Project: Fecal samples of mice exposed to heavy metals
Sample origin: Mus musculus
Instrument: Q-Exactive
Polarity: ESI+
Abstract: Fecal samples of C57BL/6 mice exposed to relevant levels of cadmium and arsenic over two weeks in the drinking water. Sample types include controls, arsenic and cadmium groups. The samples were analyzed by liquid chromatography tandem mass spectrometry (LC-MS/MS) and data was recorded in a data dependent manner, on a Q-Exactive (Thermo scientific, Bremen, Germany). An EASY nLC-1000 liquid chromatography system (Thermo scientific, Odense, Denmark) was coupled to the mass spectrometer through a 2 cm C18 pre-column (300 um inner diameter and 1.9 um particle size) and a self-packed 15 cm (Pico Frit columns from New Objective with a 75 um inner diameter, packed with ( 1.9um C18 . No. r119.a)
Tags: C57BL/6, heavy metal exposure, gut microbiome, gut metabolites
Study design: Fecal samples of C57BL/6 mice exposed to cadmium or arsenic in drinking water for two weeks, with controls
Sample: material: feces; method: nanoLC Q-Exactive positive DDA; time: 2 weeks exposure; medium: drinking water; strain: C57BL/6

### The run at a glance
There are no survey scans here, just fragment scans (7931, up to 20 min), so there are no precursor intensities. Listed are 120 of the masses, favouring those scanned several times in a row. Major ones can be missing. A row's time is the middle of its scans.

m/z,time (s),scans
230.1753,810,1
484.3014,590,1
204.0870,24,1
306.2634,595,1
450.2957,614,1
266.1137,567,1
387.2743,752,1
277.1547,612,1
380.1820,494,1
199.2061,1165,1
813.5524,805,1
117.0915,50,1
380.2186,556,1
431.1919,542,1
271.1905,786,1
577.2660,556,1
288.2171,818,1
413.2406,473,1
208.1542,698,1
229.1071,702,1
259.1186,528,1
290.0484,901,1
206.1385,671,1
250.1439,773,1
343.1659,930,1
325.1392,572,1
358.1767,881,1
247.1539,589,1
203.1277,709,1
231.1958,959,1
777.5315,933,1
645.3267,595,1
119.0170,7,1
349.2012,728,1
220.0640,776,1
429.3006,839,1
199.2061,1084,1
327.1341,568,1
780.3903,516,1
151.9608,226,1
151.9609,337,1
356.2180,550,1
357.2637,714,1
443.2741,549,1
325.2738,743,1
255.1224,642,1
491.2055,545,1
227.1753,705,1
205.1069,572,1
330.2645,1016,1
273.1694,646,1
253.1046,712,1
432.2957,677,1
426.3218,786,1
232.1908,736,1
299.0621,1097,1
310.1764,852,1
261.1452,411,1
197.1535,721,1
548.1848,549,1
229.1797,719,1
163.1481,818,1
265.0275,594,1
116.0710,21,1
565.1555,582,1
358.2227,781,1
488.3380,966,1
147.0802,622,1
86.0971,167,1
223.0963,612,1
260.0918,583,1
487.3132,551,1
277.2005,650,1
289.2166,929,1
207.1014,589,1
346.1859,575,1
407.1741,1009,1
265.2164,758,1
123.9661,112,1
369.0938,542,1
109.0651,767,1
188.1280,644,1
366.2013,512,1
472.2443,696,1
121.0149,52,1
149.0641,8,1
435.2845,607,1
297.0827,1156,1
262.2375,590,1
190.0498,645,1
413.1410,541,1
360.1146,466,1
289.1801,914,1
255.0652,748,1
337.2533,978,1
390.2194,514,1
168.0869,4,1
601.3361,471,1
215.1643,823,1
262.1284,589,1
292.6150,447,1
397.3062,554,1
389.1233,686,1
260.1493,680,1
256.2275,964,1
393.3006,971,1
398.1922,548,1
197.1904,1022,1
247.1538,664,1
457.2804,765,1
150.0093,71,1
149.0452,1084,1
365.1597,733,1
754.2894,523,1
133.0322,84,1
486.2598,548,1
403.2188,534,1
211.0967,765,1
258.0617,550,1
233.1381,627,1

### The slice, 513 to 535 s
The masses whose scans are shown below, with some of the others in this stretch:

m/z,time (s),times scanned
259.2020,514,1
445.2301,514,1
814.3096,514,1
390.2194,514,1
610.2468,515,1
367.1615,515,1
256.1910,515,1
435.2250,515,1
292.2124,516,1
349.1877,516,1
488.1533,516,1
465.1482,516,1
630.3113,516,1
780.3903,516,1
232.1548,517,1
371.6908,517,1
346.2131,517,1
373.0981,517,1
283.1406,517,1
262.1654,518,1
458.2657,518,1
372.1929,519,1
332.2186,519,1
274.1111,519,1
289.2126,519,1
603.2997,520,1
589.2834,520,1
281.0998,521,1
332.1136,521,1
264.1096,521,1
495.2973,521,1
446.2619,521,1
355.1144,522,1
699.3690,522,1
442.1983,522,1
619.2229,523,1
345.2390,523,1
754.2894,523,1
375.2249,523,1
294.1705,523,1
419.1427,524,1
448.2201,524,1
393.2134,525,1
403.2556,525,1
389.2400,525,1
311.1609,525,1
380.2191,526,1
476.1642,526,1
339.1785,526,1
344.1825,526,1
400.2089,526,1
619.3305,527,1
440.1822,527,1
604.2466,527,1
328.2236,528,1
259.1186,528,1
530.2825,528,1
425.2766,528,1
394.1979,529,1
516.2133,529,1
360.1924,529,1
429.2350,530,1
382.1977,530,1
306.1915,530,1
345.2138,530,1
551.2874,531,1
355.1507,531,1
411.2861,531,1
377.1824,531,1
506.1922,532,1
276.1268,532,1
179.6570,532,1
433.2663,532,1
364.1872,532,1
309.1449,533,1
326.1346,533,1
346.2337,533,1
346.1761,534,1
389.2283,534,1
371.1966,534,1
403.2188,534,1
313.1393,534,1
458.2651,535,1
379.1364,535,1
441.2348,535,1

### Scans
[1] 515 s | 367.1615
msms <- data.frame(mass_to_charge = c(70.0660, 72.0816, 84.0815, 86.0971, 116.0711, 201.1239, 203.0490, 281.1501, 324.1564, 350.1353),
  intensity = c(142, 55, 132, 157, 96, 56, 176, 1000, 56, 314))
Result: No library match. Ranked ion formulas (unconfirmed): C16H23N4O6+ 0.84. Under C16H23N4O6+: fragment formulas: 350.1353 C16H20N3O6+, 324.1564 C15H22N3O5+, 281.1501 C14H21N2O4+, 201.1239 C9H17N2O3+, 116.0711 C5H10NO2+, 86.0971 C5H12N+, 84.0815 C5H10N+, 72.0816 C4H10N+, 70.0660 C4H8N+. Neutral losses: NH3 to 350.1353.

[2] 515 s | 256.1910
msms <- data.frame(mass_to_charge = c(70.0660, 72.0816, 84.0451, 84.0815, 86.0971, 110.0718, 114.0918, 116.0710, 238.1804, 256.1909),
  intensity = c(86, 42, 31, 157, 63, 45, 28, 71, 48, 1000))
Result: Ion formula C14H26NO3+; adduct and structure open.
Peaks:
  70.0660 C4H8N+ (C10H18O3 lost)
  72.0816 C4H10N+ (C10H16O3 lost)
  84.0451 C4H6NO+ (C10H20O2 lost)
  84.0815 C5H10N+ (C9H16O3 lost)
  86.0971 C5H12N+ (C9H14O3 lost)
  114.0918 C6H12NO+ (C8H14O2 lost)
  116.0710 C5H10NO2+ (C9H16O lost)
  238.1804 C14H24NO2+ (H2O lost)
  256.1909 C14H26NO3+ precursor

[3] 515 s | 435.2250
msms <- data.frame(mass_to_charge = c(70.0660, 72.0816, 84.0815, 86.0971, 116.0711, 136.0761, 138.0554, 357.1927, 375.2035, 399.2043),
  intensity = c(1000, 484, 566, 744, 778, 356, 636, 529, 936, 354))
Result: Best ion formula, uncertain: C21H31N4O6+. Another ion of the same compound would help confirm this.
Peaks:
  70.0660 C4H8N+
  72.0816 C4H10N+
  84.0815 C5H10N+
  86.0971 C5H12N+
  116.0711 C5H10NO2+
  136.0761 C8H10NO+
  138.0554 C7H8NO2+
  357.1927 C19H25N4O3+ (C2H6O3 lost)
  375.2035 C19H27N4O4+ (C2H4O2 lost)
  399.2043 C21H27N4O4+ (2 H2O lost)

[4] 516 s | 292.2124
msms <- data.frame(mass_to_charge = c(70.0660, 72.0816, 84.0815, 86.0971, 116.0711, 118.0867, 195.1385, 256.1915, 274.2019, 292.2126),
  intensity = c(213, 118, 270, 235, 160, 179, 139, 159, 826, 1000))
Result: Likely formula C14H29NO5 ([M+H]+, ion C14H30NO5+).
Peaks:
  70.0660 C4H8N+
  72.0816 C4H10N+
  84.0815 C5H10N+
  86.0971 C5H12N+
  116.0711 C5H10NO2+ (C9H20O3 lost)
  118.0867 C5H12NO2+ (C9H18O3 lost)
  195.1385 C12H19O2+
  256.1915 C14H26NO3+ (2 H2O lost)
  274.2019 C14H28NO4+ (H2O lost)
  292.2126 C14H30NO5+ precursor

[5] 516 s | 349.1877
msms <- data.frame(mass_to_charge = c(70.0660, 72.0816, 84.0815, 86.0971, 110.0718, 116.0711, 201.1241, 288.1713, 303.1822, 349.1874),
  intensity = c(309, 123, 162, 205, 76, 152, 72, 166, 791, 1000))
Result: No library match. Ranked ion formulas (unconfirmed): C17H25N4O4+ 0.54. Top candidate: [M+H]+ of C17H24N4O4. Under C17H25N4O4+: assigned ions: 303.1822 C16H23N4O2+, 288.1713 C16H22N3O2+, 201.1241 C9H17N2O3+, 116.0711 C5H10NO2+, 110.0718 C5H8N3+, 86.0971 C5H12N+, 84.0815 C5H10N+, 72.0816 C4H10N+, 70.0660 C4H8N+. Neutral losses: CH2O2 to 303.1822.

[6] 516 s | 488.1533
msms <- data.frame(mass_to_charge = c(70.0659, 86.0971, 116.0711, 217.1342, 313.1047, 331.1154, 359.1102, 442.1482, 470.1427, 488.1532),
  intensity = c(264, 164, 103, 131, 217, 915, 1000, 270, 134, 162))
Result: Best ion formula, uncertain: C20H22N7O8+.
Peaks:
  70.0659 C4H8N+
  86.0971 C5H12N+
  116.0711 C5H10NO2+
  217.1342 C13H17N2O+
  359.1102 C15H15N6O5+ (C5H7NO3 lost)
  442.1482 C19H20N7O6+ (CH2O2 lost)
  470.1427 C20H20N7O7+ (H2O lost)
  488.1532 C20H22N7O8+ precursor

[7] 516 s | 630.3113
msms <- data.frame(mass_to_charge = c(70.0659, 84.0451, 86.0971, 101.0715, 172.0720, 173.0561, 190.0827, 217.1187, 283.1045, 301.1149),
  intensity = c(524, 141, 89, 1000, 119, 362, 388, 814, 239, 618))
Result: Ion formula C26H44N7O11+; adduct and structure open.
Peaks:
  70.0659 C4H8N+
  84.0451 C4H6NO+
  86.0971 C5H12N+
  101.0715 C4H9N2O+
  172.0720 C6H10N3O3+
  173.0561 C6H9N2O4+
  190.0827 C6H12N3O4+
  217.1187 C9H17N2O4+

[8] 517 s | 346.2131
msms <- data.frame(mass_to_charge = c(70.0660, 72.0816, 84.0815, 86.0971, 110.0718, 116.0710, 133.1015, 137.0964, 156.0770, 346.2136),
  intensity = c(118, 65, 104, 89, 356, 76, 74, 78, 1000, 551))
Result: Likely formula C19H27N3O3 ([M+H]+, ion C19H28N3O3+).
Peaks:
  70.0660 C4H8N+
  72.0816 C4H10N+
  84.0815 C5H10N+
  86.0971 C5H12N+
  110.0718 C5H8N3+
  116.0710 C5H10NO2+
  133.1015 C10H13+
  137.0964 C9H13O+
  156.0770 C6H10N3O2+ (C13H18O lost)
  346.2136 C19H28N3O3+ precursor

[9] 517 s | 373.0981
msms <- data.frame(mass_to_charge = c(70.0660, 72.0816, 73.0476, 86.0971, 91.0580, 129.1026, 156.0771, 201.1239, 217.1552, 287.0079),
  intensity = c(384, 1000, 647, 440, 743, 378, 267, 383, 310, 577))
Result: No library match. No confident formula. Low-mass fragments fit 156.0771 C6H10N3O2+, 86.0971 C5H12N+, 72.0816 C4H10N+, 70.0660 C4H8N+. Possible markers: 86.0971 (leucine or isoleucine immonium), 70.0660 (proline immonium).

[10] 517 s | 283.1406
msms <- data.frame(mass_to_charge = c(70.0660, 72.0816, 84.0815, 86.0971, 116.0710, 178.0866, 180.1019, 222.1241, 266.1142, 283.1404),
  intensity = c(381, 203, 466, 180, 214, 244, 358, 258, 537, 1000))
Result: Best ion formula, uncertain: C12H19N4O4+.
Peaks:
  70.0660 C4H8N+
  72.0816 C4H10N+
  84.0815 C5H10N+ (C7H9N3O4 lost)
  86.0971 C5H12N+ (C7H7N3O4 lost)
  116.0710 C5H10NO2+ (C7H9N3O2 lost)
  178.0866 C10H12NO2+ (C2H7N3O2 lost)
  180.1019 C10H14NO2+ (C2H5N3O2 lost)
  222.1241 C11H16N3O2+ (CH3NO2 lost)
  266.1142 C12H16N3O4+ (NH3 lost)
  283.1404 C12H19N4O4+ precursor

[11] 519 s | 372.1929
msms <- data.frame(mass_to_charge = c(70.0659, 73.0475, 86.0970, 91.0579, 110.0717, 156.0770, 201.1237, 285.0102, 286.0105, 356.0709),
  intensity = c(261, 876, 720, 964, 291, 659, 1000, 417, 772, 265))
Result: Reads as metal adduct ion. A better scan would help confirm this.

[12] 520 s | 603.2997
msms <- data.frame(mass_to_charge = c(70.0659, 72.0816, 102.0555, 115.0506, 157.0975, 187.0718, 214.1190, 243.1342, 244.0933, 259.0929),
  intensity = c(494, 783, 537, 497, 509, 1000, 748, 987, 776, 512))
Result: Likely formula C25H42N6O11 ([M+H]+, ion C25H43N6O11+).
Peaks:
  70.0659 C4H8N+
  72.0816 C4H10N+
  102.0555 C4H8NO2+
  115.0506 C4H7N2O2+
  157.0975 C7H13N2O2+
  187.0718 C7H11N2O4+
  214.1190 C9H16N3O3+
  243.1342 C11H19N2O4+
  244.0933 C9H14N3O5+
  259.0929 C10H15N2O6+

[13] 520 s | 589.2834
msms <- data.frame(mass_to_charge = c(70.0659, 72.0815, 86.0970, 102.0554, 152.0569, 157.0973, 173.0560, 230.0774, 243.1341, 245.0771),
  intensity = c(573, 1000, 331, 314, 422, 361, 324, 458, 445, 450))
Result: Likely formula C24H40N6O11 ([M+H]+, ion C24H41N6O11+).
Peaks:
  70.0659 C4H8N+
  72.0815 C4H10N+
  86.0970 C5H12N+
  102.0554 C4H8NO2+
  157.0973 C7H13N2O2+
  173.0560 C6H9N2O4+
  230.0774 C8H12N3O5+
  243.1341 C11H19N2O4+
  245.0771 C9H13N2O6+

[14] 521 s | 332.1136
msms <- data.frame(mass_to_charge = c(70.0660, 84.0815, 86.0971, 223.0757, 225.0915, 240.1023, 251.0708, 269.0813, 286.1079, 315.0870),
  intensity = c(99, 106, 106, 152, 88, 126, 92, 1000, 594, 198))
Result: Ion formula C17H18NO6+; adduct and structure open.
Peaks:
  70.0660 C4H8N+
  84.0815 C5H10N+
  86.0971 C5H12N+
  223.0757 C15H11O2+ (C2H7NO4 lost)
  225.0915 C15H13O2+ (C2H5NO4 lost)
  240.1023 C15H14NO2+ (C2H4O4 lost)
  251.0708 C16H11O3+
  269.0813 C16H13O4+ (CH5NO2 lost)
  286.1079 C16H16NO4+ (CH2O2 lost)
  315.0870 C17H15O6+ (NH3 lost)

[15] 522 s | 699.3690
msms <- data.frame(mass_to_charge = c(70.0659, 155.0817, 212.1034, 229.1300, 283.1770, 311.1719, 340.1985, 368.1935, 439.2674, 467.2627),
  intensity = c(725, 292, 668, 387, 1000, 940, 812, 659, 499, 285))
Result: Likely formula C30H50N8O11 ([M+H]+, ion C30H51N8O11+).
Peaks:
  70.0659 C4H8N+
  155.0817 C7H11N2O2+
  212.1034 C9H14N3O3+
  229.1300 C9H17N4O3+

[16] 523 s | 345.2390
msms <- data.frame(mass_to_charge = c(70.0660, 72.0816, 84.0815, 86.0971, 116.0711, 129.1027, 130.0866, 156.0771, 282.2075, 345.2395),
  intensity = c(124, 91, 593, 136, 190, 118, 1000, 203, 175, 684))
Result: Likely formula C17H32N2O5 ([M+H]+, ion C17H33N2O5+).
Chance of each structure for C17H32N2O5 [M+H]+:
  NCCCCC(NC(=O)CCCCCCCCCC(=O)O)C(=O)O (in silico), p=0.07
  NC(CCCCNC(=O)CCCCCCCCCC(=O)O)C(=O)O (in silico), p=0.03
  none of these, p=0.90
Peaks:
  70.0660 C4H8N+
  72.0816 C4H10N+
  84.0815 C5H10N+
  86.0971 C5H12N+
  116.0711 C5H10NO2+
  129.1027 C6H13N2O+
  130.0866 C6H12NO2+
  282.2075 C16H28NO3+ (CH5NO2 lost)
  345.2395 C17H33N2O5+ precursor

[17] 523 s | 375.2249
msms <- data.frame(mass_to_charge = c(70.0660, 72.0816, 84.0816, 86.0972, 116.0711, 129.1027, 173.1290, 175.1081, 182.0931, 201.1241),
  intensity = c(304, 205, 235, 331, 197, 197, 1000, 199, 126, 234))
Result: Likely formula C16H30N4O6 ([M+H]+, ion C16H31N4O6+).
Peaks:
  70.0660 C4H8N+
  72.0816 C4H10N+
  84.0816 C5H10N+
  86.0972 C5H12N+
  116.0711 C5H10NO2+
  129.1027 C6H13N2O+
  173.1290 C8H17N2O2+
  175.1081 C7H15N2O3+
  182.0931 C8H12N3O2+ (C8H19NO4 lost)
  201.1241 C9H17N2O3+ (C7H14N2O3 lost)

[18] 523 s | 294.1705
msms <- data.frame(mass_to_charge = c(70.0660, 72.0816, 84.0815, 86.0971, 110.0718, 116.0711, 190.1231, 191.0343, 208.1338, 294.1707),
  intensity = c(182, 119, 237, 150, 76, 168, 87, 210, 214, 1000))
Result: Best ion formula, uncertain: C16H24NO4+.
Peaks:
  70.0660 C4H8N+
  72.0816 C4H10N+
  84.0815 C5H10N+
  86.0971 C5H12N+
  116.0711 C5H10NO2+ (C11H14O2 lost)
  190.1231 C12H16NO+ (C4H8O3 lost)
  208.1338 C12H18NO2+ (C4H6O2 lost)
  294.1707 C16H24NO4+ precursor

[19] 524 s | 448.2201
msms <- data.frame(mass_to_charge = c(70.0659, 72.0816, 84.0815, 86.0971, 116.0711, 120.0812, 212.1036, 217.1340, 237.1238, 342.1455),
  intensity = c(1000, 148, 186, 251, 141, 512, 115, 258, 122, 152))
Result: Likely formula C21H29N5O6 ([M+H]+, ion C21H30N5O6+). Likely class: Polypeptides.
Chance of each structure for C21H29N5O6 [M+H]+:
  CC(NC(=O)C(Cc1ccccc1)NC(=O)C1CCCN1C(=O)C(N)CC(N)=O)C(=O)O (in silico), p=0.14
  none of these, p=0.86
Peaks:
  70.0659 C4H8N+
  72.0816 C4H10N+
  84.0815 C5H10N+
  86.0971 C5H12N+
  116.0711 C5H10NO2+
  120.0812 C8H10N+
  212.1036 C9H14N3O3+
  217.1340 C13H17N2O+
  237.1238 C12H17N2O3+
  342.1455 C18H20N3O4+ (C3H10N2O2 lost)

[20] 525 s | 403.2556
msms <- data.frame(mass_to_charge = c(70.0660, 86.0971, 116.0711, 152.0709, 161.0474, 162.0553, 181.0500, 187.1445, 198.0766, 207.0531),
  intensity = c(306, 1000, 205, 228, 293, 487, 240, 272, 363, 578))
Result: Likely formula C18H34N4O6 ([M+H]+, ion C18H35N4O6+).
Peaks:
  70.0660 C4H8N+
  86.0971 C5H12N+
  116.0711 C5H10NO2+
  152.0709 C8H10NO2+
  162.0553 C9H8NO2+
  181.0500 C9H9O4+
  187.1445 C9H19N2O2+
  198.0766 C9H12NO4+

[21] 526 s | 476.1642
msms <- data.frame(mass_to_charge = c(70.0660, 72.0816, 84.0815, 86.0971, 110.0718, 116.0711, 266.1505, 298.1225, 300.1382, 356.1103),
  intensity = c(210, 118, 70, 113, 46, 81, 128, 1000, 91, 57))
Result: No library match. No confident formula. Low-mass fragments fit 116.0711 C5H10NO2+, 86.0971 C5H12N+, 84.0815 C5H10N+, 72.0816 C4H10N+, 70.0660 C4H8N+. Possible markers: 70.0660 (proline immonium).

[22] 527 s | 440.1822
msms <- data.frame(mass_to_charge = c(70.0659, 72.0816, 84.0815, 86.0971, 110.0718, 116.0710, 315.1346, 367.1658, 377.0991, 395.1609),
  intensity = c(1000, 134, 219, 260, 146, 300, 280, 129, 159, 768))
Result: Best ion formula, uncertain: C23H26N3O6+.
Chance of each structure for C23H25N3O6 [M+H]+:
  NC1Cc2ccc(O)c(c2)Oc2ccc(cc2)CC(C(=O)O)NC(=O)C2CCCN2C1=O (in silico), p=0.09
  NC1Cc2ccc(O)c(c2)Oc2cccc(c2)CC(C(=O)O)NC(=O)C2CCCN2C1=O (in silico), p=0.05
  none of these, p=0.86
Peaks:
  70.0659 C4H8N+
  72.0816 C4H10N+
  84.0815 C5H10N+
  86.0971 C5H12N+
  110.0718 C5H8N3+
  116.0710 C5H10NO2+
  315.1346 C17H19N2O4+ (C6H7NO2 lost)
  367.1658 C21H23N2O4+ (C2H3NO2 lost)
  395.1609 C22H23N2O5+ (CH3NO lost)

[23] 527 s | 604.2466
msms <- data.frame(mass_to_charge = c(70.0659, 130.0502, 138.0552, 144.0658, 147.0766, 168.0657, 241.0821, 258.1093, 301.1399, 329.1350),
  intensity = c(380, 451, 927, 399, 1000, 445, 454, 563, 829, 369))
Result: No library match. Ranked ion formulas (unconfirmed): C24H38N5O13+ 0.13. Low-mass fragments fit 147.0766 C5H11N2O3+, 144.0658 C6H10NO3+, 130.0502 C5H8NO3+, 70.0659 C4H8N+. Possible markers: 70.0659 (proline immonium).

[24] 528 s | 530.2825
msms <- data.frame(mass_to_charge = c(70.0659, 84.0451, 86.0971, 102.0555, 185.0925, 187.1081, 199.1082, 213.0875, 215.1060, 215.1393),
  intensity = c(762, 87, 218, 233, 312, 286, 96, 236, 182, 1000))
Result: Likely formula C23H39N5O9 ([M+H]+, ion C23H40N5O9+).
Peaks:
  70.0659 C4H8N+
  84.0451 C4H6NO+
  86.0971 C5H12N+
  102.0555 C4H8NO2+
  185.0925 C8H13N2O3+
  187.1081 C8H15N2O3+
  199.1082 C9H15N2O3+
  213.0875 C9H13N2O4+
  215.1060 C12H13N3O+•
  215.1393 C10H19N2O3+

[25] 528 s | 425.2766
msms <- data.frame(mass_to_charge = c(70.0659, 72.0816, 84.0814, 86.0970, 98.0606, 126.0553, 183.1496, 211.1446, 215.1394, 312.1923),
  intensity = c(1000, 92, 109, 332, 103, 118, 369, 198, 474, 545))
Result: Likely formula C21H36N4O5 ([M+H]+, ion C21H37N4O5+).
Chance of each structure for C21H36N4O5 [M+H]+:
  CCC(C)C(N)C(=O)N1CCCC1C(=O)N1CCCC1C(=O)NC(C(=O)O)C(C)C (in silico), p=0.12
  CC(C)CC(N)C(=O)N1CCCC1C(=O)N1CCCC1C(=O)NC(C(=O)O)C(C)C (in silico), p=0.06
  none of these, p=0.82
Peaks:
  70.0659 C4H8N+
  72.0816 C4H10N+
  84.0814 C5H10N+
  86.0970 C5H12N+
  98.0606 C5H8NO+
  126.0553 C6H8NO2+
  183.1496 C10H19N2O+
  211.1446 C11H19N2O2+
  215.1394 C10H19N2O3+
  312.1923 C15H26N3O4+ (C6H11NO lost)

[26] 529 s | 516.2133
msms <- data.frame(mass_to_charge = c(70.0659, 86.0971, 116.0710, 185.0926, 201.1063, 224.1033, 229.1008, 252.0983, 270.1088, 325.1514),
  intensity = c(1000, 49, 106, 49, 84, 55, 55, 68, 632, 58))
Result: Likely formula C21H33N5O8S ([M+H]+, ion C21H34N5O8S+).
Peaks:
  70.0659 C4H8N+
  86.0971 C5H12N+
  116.0710 C5H10NO2+
  185.0926 C8H13N2O3+
  201.1063 C9H17N2OS+
  224.1033 C10H14N3O3+
  252.0983 C11H14N3O4+
  270.1088 C11H16N3O5+

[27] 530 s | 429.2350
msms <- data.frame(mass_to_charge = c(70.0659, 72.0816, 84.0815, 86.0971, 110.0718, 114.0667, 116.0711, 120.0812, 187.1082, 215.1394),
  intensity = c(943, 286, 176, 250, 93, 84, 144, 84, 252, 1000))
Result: Likely formula C19H32N4O7 ([M+H]+, ion C19H33N4O7+).
Peaks:
  70.0659 C4H8N+
  72.0816 C4H10N+
  84.0815 C5H10N+
  86.0971 C5H12N+
  110.0718 C5H8N3+
  114.0667 C4H8N3O+
  116.0711 C5H10NO2+
  120.0812 C8H10N+
  187.1082 C8H15N2O3+
  215.1394 C10H19N2O3+

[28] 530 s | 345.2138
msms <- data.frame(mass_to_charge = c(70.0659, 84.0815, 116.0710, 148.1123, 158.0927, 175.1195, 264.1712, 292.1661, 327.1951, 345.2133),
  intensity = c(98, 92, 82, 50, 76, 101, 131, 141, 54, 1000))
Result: Likely formula C15H28N4O5 ([M+H]+, ion C15H29N4O5+). Likely class: Carboxylic acids and derivatives.
Chance of each structure for C15H28N4O5 [M+H]+:
  N=C(N)NCCCC(NC(=O)CCCCCCCC(=O)O)C(=O)O (in silico), p=0.21
  none of these, p=0.79
Peaks:
  70.0659 C4H8N+
  84.0815 C5H10N+
  116.0710 C5H10NO2+
  148.1123 C10H14N+ (C5H15N3O5 lost)
  158.0927 C6H12N3O2+ (C9H17NO3 lost)
  175.1195 C6H15N4O2+ (C9H14O3 lost)
  264.1712 C14H22N3O2+
  292.1661 C15H22N3O3+ (2 H2O + NH3 lost)
  345.2133 C15H29N4O5+ precursor

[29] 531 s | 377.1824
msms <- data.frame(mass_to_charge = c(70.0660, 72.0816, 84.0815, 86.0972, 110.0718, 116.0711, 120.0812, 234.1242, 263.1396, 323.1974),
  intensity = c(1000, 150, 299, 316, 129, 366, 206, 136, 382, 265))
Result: [M+H]+ of C18H24N4O5; a weak lead is Asn-Phe-Pro, NC(=O)CC(N)C(=O)NC(Cc1ccccc1)C(=O)N1CCCC1C(=O)O or something close to it.
Peaks:
  70.0660 C4H8N+
  72.0816 C4H10N+
  84.0815 C5H10N+
  86.0972 C5H12N+
  110.0718 C5H8N3+
  116.0711 C5H10NO2+
  120.0812 C8H10N+
  234.1242 C12H16N3O2+ (C6H9NO3 lost)
  263.1396 C14H19N2O3+ (C4H6N2O2 lost)

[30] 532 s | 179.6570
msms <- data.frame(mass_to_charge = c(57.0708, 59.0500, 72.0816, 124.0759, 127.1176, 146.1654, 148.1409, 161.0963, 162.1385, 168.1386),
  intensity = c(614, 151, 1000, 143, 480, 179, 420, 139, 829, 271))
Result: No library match. No confident formula.

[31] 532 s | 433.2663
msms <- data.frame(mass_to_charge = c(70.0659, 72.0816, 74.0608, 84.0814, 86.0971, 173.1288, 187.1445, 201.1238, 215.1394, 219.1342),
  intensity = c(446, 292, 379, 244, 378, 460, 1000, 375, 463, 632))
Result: Likely formula C19H36N4O7 ([M+H]+, ion C19H37N4O7+).
Peaks:
  70.0659 C4H8N+
  72.0816 C4H10N+
  74.0608 C3H8NO+
  84.0814 C5H10N+
  86.0971 C5H12N+
  173.1288 C8H17N2O2+
  187.1445 C9H19N2O2+
  201.1238 C9H17N2O3+
  215.1394 C10H19N2O3+
  219.1342 C9H19N2O4+

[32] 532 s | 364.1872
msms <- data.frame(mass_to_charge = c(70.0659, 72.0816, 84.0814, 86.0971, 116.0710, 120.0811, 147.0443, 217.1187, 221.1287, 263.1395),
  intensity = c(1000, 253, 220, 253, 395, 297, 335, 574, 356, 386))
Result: Likely formula C18H25N3O5 ([M+H]+, ion C18H26N3O5+).
Peaks:
  70.0659 C4H8N+
  72.0816 C4H10N+
  84.0814 C5H10N+
  86.0971 C5H12N+
  116.0710 C5H10NO2+
  120.0811 C8H10N+
  147.0443 C9H7O2+
  217.1187 C9H17N2O4+ (C9H9NO lost)
  221.1287 C12H17N2O2+ (C6H9NO3 lost)
  263.1395 C14H19N2O3+ (C4H7NO2 lost)

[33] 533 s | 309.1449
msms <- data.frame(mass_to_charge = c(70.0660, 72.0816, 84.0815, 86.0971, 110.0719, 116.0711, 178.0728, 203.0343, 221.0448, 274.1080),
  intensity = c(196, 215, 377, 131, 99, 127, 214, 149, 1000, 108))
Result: Best ion formula, uncertain: C15H21N2O5+.
Peaks:
  70.0660 C4H8N+
  72.0816 C4H10N+
  84.0815 C5H10N+
  86.0971 C5H12N+
  116.0711 C5H10NO2+ (C10H11NO3 lost)
  221.0448 C11H9O5+ (C4H12N2 lost)
  274.1080 C15H16NO4+ (H2O + NH3 lost)

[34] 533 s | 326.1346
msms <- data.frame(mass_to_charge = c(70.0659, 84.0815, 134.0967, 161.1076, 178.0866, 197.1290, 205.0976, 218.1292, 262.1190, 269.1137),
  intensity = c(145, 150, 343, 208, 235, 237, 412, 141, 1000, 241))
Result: Likely formula C14H19N3O6 ([M+H]+, ion C14H20N3O6+).
Peaks:
  70.0659 C4H8N+
  84.0815 C5H10N+
  134.0967 C9H12N+ (C5H8N2O6 lost)
  161.1076 C10H13N2+ (C4H7NO6 lost)
  178.0866 C10H12NO2+ (C4H8N2O4 lost)
  197.1290 C10H17N2O2+ (C4H3NO4 lost)
  205.0976 C11H13N2O2+ (C3H7NO4 lost)
  218.1292 C12H16N3O+ (C2H4O5 lost)
  262.1190 C13H16N3O3+ (CH2O2 + H2O lost)
  269.1137 C12H17N2O5+ (C2H3NO lost)

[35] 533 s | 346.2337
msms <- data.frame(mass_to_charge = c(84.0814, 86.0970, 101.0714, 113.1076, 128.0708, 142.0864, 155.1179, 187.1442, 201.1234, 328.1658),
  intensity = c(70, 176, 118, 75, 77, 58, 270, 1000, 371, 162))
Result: Likely formula C16H31N3O5 ([M+H]+, ion C16H32N3O5+).
Peaks:
  84.0814 C5H10N+
  86.0970 C5H12N+
  101.0714 C4H9N2O+
  113.1076 C6H13N2+
  128.0708 C6H10NO2+
  142.0864 C7H12NO2+
  155.1179 C8H15N2O+ (C8H17NO4 lost)
  187.1442 C9H19N2O2+ (C7H13NO3 lost)
  201.1234 C9H17N2O3+ (C7H15NO2 lost)

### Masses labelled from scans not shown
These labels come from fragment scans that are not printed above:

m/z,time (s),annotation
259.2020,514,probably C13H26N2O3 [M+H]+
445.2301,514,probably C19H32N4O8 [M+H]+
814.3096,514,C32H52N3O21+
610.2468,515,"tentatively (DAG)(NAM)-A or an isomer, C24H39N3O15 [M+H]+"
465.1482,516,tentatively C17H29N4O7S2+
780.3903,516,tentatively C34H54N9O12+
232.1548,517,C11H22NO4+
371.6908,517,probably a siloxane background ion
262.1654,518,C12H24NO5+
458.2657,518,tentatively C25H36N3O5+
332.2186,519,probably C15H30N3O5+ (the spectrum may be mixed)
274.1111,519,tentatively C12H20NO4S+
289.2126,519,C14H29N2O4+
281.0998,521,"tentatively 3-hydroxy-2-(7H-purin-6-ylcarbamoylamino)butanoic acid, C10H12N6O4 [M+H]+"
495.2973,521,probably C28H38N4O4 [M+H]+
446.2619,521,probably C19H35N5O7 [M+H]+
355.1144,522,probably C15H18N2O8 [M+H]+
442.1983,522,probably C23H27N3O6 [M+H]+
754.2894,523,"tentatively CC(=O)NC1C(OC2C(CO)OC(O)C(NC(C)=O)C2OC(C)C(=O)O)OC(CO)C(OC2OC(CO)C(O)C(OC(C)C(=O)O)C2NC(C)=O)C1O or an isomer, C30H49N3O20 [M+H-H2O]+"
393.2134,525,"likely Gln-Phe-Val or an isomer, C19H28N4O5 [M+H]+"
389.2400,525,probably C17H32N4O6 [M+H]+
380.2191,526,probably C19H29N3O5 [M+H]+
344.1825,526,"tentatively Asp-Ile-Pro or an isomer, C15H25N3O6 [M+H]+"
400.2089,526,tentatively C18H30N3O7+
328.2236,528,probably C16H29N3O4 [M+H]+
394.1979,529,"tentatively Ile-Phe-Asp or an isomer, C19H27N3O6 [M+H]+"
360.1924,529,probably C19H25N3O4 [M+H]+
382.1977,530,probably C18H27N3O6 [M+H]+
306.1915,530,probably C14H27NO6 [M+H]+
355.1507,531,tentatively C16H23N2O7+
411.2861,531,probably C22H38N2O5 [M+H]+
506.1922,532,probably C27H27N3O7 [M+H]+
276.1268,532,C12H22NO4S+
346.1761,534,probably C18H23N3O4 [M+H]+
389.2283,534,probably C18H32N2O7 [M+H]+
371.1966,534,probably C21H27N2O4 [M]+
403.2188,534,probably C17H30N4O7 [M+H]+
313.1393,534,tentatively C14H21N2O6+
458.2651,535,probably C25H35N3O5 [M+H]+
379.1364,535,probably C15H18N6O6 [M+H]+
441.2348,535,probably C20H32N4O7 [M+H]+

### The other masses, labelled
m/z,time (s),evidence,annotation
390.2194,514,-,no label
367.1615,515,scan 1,no label
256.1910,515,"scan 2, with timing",probably [M+H-2H2O]+ of the molecule that gives 292.2124 (C14H29NO5)
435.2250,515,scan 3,tentatively C21H31N4O6+
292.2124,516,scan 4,probably C14H29NO5 [M+H]+
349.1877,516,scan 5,no label
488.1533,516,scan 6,tentatively C20H22N7O8+
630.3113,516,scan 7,C26H44N7O11+
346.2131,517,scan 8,probably C19H27N3O3 [M+H]+
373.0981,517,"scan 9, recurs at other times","no label (perhaps background, or a peak's tail)"
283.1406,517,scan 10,tentatively C12H19N4O4+
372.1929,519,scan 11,probably a metal adduct ion
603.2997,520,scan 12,probably C25H42N6O11 [M+H]+
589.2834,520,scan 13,probably C24H40N6O11 [M+H]+
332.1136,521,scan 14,C17H18NO6+
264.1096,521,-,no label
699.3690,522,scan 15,probably C30H50N8O11 [M+H]+
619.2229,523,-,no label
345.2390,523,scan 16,probably C17H32N2O5 [M+H]+
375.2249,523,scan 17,probably C16H30N4O6 [M+H]+
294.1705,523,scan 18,tentatively C16H24NO4+
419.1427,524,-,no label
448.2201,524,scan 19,probably C21H29N5O6 [M+H]+
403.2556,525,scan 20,probably C18H34N4O6 [M+H]+
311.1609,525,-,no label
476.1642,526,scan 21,no label
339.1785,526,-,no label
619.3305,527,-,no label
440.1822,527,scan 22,tentatively C23H26N3O6+
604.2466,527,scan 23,no label
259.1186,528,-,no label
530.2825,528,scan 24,probably C23H39N5O9 [M+H]+
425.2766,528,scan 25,probably C21H36N4O5 [M+H]+
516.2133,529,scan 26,probably C21H33N5O8S [M+H]+
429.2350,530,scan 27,probably C19H32N4O7 [M+H]+
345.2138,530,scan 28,probably C15H28N4O5 [M+H]+
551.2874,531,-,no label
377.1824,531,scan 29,"tentatively Asn-Phe-Pro or an isomer, C18H24N4O5 [M+H]+"
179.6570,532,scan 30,no label
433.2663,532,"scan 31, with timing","probably C19H36N4O7 [M+H]+, though it may just be [M+Na]+ of the molecule that gives 411.2861 (C22H38N2O5)"
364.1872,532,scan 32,probably C18H25N3O5 [M+H]+
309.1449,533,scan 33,tentatively C15H21N2O5+
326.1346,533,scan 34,probably C14H19N3O6 [M+H]+
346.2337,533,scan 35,probably C16H31N3O5 [M+H]+

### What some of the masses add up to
- At 516 s, 2 masses probably come from one molecule, C14H29NO5: 292.2124 [M+H]+ and 256.1910 [M+H-2H2O]+.